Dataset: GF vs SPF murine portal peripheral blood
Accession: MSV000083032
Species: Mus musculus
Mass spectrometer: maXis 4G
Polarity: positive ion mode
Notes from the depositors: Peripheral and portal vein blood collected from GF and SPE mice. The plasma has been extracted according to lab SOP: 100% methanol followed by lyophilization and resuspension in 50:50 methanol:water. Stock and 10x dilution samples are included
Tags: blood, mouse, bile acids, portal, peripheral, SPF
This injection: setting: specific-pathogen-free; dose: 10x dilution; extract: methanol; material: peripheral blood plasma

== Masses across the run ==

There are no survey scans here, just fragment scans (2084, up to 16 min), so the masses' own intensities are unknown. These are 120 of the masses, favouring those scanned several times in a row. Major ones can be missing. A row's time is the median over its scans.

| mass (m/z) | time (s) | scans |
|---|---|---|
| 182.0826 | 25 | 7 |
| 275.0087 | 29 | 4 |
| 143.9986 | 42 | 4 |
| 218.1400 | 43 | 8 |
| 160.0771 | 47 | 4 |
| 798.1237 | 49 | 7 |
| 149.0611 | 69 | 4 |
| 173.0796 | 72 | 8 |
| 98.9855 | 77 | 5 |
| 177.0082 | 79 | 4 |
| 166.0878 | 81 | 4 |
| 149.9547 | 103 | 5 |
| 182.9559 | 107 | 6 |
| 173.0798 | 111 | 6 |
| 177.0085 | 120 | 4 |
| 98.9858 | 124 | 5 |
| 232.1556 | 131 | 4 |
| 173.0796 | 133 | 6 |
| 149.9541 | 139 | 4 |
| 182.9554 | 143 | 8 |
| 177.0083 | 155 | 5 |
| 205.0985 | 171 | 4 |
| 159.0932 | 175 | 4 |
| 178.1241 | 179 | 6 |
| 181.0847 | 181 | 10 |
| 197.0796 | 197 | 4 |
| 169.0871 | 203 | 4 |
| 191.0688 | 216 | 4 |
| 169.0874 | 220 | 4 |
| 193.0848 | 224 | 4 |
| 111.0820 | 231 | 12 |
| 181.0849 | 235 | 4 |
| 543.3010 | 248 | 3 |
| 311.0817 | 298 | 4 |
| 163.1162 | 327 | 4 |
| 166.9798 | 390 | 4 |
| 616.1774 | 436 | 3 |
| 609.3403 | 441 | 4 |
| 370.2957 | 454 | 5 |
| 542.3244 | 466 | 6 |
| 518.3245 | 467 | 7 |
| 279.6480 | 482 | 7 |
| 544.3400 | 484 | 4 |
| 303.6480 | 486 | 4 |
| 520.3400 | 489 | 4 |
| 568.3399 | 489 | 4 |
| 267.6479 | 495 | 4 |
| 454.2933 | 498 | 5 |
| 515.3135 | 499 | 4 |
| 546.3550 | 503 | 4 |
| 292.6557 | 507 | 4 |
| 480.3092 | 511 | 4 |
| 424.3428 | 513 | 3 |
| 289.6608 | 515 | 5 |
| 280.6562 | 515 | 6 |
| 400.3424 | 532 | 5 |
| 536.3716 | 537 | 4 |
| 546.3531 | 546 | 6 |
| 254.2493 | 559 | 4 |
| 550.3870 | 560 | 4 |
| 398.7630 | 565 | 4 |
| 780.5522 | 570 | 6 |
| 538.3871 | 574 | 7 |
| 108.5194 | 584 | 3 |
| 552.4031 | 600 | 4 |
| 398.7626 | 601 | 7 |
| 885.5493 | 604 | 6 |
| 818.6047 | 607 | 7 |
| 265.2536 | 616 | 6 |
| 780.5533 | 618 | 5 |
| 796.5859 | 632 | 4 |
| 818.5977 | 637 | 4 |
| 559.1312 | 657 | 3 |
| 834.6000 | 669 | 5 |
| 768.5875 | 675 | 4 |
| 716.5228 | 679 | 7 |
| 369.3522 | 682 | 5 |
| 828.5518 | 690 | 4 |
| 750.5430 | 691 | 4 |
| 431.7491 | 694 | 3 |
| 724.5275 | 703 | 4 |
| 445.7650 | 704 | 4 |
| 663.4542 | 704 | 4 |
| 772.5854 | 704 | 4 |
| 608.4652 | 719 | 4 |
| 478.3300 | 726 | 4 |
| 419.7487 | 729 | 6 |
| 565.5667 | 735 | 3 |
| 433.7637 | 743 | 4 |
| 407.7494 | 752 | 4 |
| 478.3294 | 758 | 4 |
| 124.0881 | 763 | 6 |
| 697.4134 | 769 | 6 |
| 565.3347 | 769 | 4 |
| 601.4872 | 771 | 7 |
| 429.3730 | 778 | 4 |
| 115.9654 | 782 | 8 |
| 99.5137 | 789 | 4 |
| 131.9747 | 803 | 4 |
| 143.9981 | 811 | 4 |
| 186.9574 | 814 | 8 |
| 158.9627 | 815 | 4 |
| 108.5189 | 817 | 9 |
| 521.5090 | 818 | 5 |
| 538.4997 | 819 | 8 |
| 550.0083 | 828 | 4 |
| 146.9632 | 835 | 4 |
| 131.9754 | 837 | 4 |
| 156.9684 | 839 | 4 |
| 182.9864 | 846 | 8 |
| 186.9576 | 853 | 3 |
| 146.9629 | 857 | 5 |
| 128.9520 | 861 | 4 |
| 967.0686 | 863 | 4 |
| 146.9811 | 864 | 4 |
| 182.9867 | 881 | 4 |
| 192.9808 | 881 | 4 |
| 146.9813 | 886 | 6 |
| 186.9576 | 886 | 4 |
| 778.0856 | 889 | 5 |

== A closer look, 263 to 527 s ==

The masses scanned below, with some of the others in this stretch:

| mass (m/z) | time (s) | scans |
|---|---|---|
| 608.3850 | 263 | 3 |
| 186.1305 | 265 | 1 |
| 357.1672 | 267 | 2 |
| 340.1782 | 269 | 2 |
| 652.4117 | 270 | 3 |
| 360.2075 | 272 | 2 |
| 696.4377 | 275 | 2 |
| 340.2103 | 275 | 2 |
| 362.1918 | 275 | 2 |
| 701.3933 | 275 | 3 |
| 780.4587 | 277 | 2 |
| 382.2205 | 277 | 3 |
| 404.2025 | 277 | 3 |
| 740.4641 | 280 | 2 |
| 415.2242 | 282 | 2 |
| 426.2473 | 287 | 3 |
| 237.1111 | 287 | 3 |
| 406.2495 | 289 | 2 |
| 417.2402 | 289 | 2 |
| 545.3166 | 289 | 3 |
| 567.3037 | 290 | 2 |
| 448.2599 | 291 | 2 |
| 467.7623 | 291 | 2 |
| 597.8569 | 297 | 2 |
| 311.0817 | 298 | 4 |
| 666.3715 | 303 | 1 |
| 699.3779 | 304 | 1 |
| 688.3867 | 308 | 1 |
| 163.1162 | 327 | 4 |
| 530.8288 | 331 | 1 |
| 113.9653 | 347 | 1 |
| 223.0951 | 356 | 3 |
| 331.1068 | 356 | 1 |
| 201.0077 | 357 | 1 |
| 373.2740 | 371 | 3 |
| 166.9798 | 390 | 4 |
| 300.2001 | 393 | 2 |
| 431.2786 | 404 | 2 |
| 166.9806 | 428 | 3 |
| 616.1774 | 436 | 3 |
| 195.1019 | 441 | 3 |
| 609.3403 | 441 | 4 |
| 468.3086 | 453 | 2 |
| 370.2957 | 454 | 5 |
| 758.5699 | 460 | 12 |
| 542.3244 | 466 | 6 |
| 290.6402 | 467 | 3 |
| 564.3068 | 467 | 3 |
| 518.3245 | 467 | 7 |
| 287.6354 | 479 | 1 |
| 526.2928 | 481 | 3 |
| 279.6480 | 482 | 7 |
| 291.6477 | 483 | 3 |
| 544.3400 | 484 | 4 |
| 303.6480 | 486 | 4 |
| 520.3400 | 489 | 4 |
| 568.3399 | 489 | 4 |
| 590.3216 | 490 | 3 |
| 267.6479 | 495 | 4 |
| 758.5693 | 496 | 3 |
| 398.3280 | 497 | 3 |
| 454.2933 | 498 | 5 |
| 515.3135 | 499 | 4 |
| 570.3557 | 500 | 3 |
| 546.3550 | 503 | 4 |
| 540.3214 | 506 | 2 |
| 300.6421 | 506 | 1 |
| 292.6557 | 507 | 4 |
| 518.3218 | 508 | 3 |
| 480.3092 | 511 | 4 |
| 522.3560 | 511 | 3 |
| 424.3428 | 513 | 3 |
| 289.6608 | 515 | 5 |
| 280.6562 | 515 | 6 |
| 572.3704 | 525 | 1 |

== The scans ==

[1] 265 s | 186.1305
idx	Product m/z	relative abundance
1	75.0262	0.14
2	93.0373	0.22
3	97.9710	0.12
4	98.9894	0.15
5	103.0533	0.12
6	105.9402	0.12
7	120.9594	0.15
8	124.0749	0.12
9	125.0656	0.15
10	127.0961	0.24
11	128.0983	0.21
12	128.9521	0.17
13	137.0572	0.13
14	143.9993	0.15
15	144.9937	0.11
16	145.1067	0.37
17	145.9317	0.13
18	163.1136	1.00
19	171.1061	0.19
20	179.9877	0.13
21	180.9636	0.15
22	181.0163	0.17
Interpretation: No annotation.

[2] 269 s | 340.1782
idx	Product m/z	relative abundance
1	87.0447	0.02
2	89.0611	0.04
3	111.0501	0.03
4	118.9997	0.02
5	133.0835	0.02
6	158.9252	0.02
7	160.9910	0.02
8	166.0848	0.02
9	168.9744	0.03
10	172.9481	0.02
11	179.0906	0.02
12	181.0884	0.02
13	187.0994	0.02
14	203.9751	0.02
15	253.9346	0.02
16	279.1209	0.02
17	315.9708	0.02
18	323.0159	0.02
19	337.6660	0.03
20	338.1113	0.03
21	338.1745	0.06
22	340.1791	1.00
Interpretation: Unassigned.

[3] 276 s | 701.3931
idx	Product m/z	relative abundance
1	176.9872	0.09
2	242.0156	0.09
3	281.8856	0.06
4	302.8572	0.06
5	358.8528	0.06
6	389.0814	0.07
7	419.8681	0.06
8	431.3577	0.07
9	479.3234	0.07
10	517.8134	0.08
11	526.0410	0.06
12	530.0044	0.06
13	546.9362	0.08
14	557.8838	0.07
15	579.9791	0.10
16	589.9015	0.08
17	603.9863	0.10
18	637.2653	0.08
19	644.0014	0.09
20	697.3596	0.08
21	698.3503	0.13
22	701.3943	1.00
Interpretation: Ion formula probably C30H62NaO16+. Another ion of the same compound would help confirm this.

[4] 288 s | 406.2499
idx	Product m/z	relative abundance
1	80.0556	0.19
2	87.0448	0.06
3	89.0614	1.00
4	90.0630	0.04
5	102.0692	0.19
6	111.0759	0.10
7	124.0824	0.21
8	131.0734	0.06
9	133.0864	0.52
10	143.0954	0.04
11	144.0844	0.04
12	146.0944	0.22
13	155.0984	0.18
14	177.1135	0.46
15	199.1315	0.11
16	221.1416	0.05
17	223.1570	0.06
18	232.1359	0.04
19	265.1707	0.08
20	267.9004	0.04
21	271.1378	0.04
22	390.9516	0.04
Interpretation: No annotation.

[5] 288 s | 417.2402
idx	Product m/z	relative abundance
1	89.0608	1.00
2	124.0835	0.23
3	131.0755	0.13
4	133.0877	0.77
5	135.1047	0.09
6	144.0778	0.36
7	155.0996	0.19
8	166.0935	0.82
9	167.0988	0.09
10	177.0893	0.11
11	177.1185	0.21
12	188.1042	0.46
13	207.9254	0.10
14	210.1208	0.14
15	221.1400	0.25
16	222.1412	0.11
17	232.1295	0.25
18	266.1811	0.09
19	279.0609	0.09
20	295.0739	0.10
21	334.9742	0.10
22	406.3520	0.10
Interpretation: Unknown.

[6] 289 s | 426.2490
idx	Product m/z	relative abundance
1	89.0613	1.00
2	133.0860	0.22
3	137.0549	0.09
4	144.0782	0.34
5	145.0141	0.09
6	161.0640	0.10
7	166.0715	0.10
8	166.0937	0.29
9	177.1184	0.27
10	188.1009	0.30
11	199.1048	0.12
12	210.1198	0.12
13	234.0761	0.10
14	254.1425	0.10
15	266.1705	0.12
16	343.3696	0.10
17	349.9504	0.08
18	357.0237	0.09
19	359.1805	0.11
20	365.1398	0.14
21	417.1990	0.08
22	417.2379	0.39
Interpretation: Ion formula probably C22H36NO7+.

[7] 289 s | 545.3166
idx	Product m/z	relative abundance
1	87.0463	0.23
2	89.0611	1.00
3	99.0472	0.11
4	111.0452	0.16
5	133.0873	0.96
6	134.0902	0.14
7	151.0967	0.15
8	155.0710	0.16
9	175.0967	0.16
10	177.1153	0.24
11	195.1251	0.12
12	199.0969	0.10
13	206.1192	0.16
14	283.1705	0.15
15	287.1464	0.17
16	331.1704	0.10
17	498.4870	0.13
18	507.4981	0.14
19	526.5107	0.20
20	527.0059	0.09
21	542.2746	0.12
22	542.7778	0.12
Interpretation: Ion formula probably C24H49O13+. A better scan would help confirm this.
Peak formulas, by exact mass: 89.0611: C4H9O2+ | 111.0452: C6H7O2+ | 133.0873: C6H13O3+ | 155.0710: C8H11O3+ | 195.1251: C8H19O5+ | 199.0969: C10H15O4+ | 283.1705: C19H23O2+ | 287.1464: C21H19O+

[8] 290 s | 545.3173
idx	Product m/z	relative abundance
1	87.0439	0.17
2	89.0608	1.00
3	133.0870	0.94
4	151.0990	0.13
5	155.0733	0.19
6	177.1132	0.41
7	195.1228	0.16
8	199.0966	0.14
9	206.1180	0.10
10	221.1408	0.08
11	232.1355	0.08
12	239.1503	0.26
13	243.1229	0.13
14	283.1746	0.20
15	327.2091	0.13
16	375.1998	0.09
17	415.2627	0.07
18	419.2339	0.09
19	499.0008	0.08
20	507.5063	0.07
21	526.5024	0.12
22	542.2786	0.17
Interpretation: Ion formula probably C24H49O13+. A better scan would help confirm this.
Peak formulas, by exact mass: 87.0439: C4H7O2+ | 89.0608: C4H9O2+ | 133.0870: C6H13O3+ | 177.1132: C8H17O4+ | 221.1408: C10H21O5+ | 239.1503: C10H23O6+

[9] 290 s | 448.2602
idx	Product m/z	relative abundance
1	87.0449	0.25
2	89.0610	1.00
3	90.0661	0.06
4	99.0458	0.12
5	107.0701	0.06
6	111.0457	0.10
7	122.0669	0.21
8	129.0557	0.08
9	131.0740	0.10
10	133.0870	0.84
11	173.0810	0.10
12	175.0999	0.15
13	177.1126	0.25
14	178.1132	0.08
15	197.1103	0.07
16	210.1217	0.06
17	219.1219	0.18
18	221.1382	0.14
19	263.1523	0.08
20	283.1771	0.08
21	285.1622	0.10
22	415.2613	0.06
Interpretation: Unknown.

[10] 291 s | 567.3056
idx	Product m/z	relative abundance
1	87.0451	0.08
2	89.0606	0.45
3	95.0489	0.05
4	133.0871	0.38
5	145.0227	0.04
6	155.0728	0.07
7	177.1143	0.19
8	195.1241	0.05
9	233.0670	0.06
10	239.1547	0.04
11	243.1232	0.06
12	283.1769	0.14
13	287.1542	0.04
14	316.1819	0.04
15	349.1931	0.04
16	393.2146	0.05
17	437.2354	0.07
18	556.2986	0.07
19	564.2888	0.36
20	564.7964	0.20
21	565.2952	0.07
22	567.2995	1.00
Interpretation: No confident match or formula.

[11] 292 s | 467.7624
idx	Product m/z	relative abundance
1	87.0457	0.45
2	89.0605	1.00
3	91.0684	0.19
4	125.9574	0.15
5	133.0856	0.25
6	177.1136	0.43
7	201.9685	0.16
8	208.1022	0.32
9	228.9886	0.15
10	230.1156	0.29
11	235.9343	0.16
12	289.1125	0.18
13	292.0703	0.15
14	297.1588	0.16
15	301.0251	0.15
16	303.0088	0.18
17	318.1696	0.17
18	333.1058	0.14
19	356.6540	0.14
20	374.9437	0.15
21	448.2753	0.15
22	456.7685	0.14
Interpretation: No confident match or formula.

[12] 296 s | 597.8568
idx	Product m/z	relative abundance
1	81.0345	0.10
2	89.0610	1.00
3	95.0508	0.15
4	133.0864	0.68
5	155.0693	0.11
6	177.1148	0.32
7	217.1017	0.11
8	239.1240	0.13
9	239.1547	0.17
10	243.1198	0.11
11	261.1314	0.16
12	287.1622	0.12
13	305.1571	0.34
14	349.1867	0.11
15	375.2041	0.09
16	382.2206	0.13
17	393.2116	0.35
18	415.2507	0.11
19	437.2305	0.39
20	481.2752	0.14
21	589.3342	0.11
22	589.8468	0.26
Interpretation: Not annotated.

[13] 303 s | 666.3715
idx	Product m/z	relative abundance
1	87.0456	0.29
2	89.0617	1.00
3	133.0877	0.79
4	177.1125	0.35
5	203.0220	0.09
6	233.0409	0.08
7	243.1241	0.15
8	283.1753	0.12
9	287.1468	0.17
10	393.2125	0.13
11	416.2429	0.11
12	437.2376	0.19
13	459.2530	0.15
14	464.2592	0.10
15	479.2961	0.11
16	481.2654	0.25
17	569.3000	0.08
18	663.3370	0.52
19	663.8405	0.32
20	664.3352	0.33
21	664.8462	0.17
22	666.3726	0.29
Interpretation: Not annotated.

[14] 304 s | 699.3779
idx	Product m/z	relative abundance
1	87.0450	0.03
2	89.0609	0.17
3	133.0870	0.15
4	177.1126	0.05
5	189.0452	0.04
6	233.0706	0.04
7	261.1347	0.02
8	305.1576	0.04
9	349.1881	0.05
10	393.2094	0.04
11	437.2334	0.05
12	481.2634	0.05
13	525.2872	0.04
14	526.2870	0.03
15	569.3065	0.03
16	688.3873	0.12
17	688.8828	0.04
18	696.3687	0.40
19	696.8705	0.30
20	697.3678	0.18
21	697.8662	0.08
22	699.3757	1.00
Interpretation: Unknown.

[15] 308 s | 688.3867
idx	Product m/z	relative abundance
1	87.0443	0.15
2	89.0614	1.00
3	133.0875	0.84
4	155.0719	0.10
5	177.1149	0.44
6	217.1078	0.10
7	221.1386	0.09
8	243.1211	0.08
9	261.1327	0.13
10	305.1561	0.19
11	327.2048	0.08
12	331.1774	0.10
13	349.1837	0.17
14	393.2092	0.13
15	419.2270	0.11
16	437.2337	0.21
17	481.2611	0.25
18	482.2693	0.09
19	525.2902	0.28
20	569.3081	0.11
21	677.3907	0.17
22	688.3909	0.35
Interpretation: Unknown.

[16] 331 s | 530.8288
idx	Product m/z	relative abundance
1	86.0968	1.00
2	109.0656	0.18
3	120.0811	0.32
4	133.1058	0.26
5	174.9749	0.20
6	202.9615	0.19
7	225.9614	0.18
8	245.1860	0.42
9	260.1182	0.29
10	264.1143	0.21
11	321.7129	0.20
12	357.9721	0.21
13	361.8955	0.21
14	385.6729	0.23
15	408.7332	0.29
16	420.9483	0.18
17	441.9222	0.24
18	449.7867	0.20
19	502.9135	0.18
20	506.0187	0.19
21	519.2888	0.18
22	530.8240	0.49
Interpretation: Unassigned.

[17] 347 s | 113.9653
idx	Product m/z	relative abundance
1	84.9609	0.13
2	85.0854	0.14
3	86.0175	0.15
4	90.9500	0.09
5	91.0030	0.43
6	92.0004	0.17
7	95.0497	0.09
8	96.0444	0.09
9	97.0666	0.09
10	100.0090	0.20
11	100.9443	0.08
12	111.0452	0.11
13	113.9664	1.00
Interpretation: No confident match or formula.

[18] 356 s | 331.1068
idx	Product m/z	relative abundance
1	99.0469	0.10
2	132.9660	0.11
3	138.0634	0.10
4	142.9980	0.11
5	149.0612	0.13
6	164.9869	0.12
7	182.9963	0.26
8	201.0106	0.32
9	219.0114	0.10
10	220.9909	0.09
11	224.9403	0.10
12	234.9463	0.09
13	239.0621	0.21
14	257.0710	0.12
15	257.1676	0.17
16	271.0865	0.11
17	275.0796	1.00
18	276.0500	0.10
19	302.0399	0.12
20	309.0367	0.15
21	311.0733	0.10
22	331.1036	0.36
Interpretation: Neutral losses: C2H4O2 to 271.0865.

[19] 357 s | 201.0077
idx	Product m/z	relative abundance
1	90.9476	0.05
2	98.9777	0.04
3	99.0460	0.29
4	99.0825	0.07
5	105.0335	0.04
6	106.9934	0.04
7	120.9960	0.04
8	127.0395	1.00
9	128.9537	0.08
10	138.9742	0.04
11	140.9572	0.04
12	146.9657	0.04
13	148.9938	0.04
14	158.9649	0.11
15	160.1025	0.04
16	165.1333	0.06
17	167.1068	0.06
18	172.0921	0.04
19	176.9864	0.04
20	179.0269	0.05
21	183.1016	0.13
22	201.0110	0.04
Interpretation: Formula candidates: C5H5N4O3S+ 0.09.

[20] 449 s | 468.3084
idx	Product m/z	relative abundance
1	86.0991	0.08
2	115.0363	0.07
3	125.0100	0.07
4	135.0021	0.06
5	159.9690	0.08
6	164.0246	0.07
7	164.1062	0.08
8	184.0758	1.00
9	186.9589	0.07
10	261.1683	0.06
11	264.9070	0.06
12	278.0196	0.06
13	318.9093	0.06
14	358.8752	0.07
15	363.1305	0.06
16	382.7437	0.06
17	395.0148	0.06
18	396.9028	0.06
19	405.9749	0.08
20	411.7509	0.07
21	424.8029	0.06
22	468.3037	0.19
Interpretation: Ion formula probably C22H47NO7P+. Class: Glycerophospholipids.
Peak formulas, by exact mass: 184.0758: C5H15NO4P+

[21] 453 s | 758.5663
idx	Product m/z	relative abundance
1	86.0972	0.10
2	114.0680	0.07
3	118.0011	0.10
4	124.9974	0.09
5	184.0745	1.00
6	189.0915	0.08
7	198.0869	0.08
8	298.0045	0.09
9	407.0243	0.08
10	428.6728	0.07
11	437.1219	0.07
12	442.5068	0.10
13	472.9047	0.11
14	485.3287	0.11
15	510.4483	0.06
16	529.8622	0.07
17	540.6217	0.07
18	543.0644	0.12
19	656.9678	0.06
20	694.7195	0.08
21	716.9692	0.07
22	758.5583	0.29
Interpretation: Fragments are those of a phosphatidylcholine. Mass fits PC 34:2, C42H80NO8P, as [M+H]+. Sum composition; the individual chains are not resolved.
Peak formulas, by exact mass: 86.0972: C5H12N+ | 184.0745: C5H15NO4P+ | 189.0915: C12H13O2+ | 485.3287: C23H50O8P+

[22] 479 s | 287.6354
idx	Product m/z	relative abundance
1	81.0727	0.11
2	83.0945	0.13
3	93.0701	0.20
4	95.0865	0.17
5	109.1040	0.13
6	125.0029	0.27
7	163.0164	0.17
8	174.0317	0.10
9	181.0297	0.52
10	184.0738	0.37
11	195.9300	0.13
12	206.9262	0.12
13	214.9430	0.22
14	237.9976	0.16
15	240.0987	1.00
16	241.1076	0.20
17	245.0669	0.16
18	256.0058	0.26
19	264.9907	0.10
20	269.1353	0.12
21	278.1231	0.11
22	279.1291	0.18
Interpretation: Not annotated.

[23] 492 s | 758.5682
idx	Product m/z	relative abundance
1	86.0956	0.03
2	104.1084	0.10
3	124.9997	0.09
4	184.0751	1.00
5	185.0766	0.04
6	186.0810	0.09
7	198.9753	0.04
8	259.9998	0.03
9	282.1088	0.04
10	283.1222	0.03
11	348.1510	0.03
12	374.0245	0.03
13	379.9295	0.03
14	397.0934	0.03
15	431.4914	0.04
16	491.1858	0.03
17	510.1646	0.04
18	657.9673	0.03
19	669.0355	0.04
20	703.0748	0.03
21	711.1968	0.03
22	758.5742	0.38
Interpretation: PC 34:2, C42H80NO8P, [M+H]+; phosphatidylcholine by its class-specific fragments.
Peak formulas, by exact mass: 104.1084: C5H14NO+ | 184.0751: C5H15NO4P+ | 758.5742: C42H81NO8P+ (precursor)

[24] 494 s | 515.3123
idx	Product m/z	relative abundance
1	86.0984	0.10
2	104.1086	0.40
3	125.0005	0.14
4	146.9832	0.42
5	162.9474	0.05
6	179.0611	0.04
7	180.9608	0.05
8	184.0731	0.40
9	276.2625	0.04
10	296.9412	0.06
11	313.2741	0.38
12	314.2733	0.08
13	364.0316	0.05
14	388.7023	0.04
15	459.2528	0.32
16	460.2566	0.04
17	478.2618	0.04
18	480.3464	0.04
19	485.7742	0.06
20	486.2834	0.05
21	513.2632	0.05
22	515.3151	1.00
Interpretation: Neutral losses: C4H8 to 459.2528.

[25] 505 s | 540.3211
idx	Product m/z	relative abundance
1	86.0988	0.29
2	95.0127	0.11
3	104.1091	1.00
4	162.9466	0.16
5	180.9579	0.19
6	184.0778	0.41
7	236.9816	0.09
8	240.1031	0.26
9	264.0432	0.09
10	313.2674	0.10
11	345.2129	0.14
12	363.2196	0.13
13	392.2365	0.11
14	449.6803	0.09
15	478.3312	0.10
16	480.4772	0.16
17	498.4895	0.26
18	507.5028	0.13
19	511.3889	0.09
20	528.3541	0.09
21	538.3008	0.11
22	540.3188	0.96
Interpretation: No confident match or formula.

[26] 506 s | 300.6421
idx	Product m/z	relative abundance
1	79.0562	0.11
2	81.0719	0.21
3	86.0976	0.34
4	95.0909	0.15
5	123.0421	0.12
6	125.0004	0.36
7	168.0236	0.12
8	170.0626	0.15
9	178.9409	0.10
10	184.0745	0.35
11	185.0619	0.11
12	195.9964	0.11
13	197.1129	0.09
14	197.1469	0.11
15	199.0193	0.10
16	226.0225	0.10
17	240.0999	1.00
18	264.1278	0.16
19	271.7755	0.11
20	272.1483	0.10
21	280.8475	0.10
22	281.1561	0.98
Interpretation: No confident match or formula.

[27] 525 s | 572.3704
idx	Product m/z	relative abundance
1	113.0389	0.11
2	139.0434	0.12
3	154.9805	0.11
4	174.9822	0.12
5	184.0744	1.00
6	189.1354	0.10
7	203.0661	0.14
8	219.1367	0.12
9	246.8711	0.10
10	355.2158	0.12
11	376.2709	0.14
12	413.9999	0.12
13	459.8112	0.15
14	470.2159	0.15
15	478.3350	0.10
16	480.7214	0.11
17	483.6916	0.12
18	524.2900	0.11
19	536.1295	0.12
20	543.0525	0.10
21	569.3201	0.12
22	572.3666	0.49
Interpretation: Ion formula probably C30H55NO7P+.

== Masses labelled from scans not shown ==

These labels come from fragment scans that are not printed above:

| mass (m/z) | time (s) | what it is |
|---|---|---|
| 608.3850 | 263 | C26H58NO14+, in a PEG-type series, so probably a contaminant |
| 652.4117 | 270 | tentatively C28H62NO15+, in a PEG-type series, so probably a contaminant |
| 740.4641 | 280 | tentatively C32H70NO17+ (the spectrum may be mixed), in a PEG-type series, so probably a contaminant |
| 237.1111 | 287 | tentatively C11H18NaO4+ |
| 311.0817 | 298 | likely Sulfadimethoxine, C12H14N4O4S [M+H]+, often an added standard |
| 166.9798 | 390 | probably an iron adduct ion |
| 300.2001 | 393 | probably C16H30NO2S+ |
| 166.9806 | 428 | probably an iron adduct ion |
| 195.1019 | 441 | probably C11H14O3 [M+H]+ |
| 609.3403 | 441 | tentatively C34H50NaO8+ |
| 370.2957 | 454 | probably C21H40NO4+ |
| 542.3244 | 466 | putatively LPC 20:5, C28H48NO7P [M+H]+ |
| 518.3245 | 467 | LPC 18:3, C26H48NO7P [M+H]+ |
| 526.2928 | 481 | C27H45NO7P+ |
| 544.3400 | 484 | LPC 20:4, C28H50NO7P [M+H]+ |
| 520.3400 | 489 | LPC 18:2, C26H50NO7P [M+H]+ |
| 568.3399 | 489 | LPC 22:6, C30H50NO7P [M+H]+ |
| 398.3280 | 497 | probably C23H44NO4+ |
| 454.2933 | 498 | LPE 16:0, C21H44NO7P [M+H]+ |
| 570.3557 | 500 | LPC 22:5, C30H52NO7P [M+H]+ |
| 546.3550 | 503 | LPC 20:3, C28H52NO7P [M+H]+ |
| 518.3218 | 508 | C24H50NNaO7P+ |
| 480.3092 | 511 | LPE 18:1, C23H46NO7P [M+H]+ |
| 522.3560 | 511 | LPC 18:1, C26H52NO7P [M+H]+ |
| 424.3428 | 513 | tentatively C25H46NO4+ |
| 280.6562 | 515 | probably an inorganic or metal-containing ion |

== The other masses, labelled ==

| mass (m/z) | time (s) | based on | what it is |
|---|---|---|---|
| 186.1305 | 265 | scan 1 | unknown |
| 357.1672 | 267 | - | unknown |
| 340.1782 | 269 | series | likely a PEG-type polymer or detergent, one of a series with steps of C2H4O |
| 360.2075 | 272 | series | likely a PEG-type polymer or detergent, one of a series with steps of C2H4O |
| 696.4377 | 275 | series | likely a PEG-type polymer or detergent, one of a series with steps of C2H4O |
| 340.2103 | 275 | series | likely a PEG-type polymer or detergent, one of a series with steps of C2H4O |
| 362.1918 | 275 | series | likely a PEG-type polymer or detergent, one of a series with steps of C2H4O |
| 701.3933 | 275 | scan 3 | tentatively C30H62NaO16+ |
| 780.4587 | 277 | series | likely a PEG-type polymer or detergent, one of a series with steps of C2H4O |
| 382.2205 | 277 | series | likely a PEG-type polymer or detergent, one of a series with steps of C2H4O |
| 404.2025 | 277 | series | likely a PEG-type polymer or detergent, one of a series with steps of C2H4O |
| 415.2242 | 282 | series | likely a PEG-type polymer or detergent, one of a series with steps of C2H4O |
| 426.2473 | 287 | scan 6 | tentatively C22H36NO7+, in a PEG-type series, so probably a contaminant |
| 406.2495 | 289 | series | likely a PEG-type polymer or detergent, one of a series with steps of C2H4O |
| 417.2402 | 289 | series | likely a PEG-type polymer or detergent, one of a series with steps of C2H4O |
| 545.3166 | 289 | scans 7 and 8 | tentatively C24H49O13+ |
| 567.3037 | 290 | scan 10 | unknown |
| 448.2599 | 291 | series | likely a PEG-type polymer or detergent, one of a series with steps of C2H4O |
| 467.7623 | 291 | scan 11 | unknown |
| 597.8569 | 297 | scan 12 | unknown |
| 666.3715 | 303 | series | likely a PEG-type polymer or detergent, one of a series with steps of C2H4O |
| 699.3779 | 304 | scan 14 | unknown |
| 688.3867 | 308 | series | likely a PEG-type polymer or detergent, one of a series with steps of C2H4O |
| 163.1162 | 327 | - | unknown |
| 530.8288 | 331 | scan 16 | unknown |
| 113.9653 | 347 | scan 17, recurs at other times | unknown (perhaps background, or a peak's tail) |
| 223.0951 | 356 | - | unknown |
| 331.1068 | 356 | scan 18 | unknown |
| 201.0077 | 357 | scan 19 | unknown |
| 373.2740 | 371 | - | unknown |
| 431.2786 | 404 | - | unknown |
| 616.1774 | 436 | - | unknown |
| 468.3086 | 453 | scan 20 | tentatively C22H47NO7P+ |
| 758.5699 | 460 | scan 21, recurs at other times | PC 34:2, C42H80NO8P [M+H]+ (perhaps background, or a peak's tail) |
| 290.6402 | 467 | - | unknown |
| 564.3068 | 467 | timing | probably [M+Na]+ of the molecule that gives 542.3244 (putatively LPC 20:5) |
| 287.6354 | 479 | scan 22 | unknown |
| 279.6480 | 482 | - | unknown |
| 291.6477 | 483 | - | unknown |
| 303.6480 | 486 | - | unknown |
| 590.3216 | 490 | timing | probably [M+Na]+ of the molecule that gives 568.3399 (LPC 22:6) |
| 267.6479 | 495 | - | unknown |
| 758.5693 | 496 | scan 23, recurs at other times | PC 34:2, C42H80NO8P [M+H]+ (perhaps background, or a peak's tail) |
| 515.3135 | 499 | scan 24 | unknown |
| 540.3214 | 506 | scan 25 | unknown |
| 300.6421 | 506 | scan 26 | unknown |
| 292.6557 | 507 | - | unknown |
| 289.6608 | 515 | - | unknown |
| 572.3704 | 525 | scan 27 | tentatively C30H55NO7P+ |

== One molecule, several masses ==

- At 466 s, 2 masses probably come from one molecule, putatively LPC 20:5 (C28H48NO7P): 542.3244 [M+H]+ and 564.3068 [M+Na]+.
- At 489 s, 2 masses probably come from one molecule, LPC 22:6 (C30H50NO7P): 568.3399 [M+H]+ and 590.3216 [M+Na]+.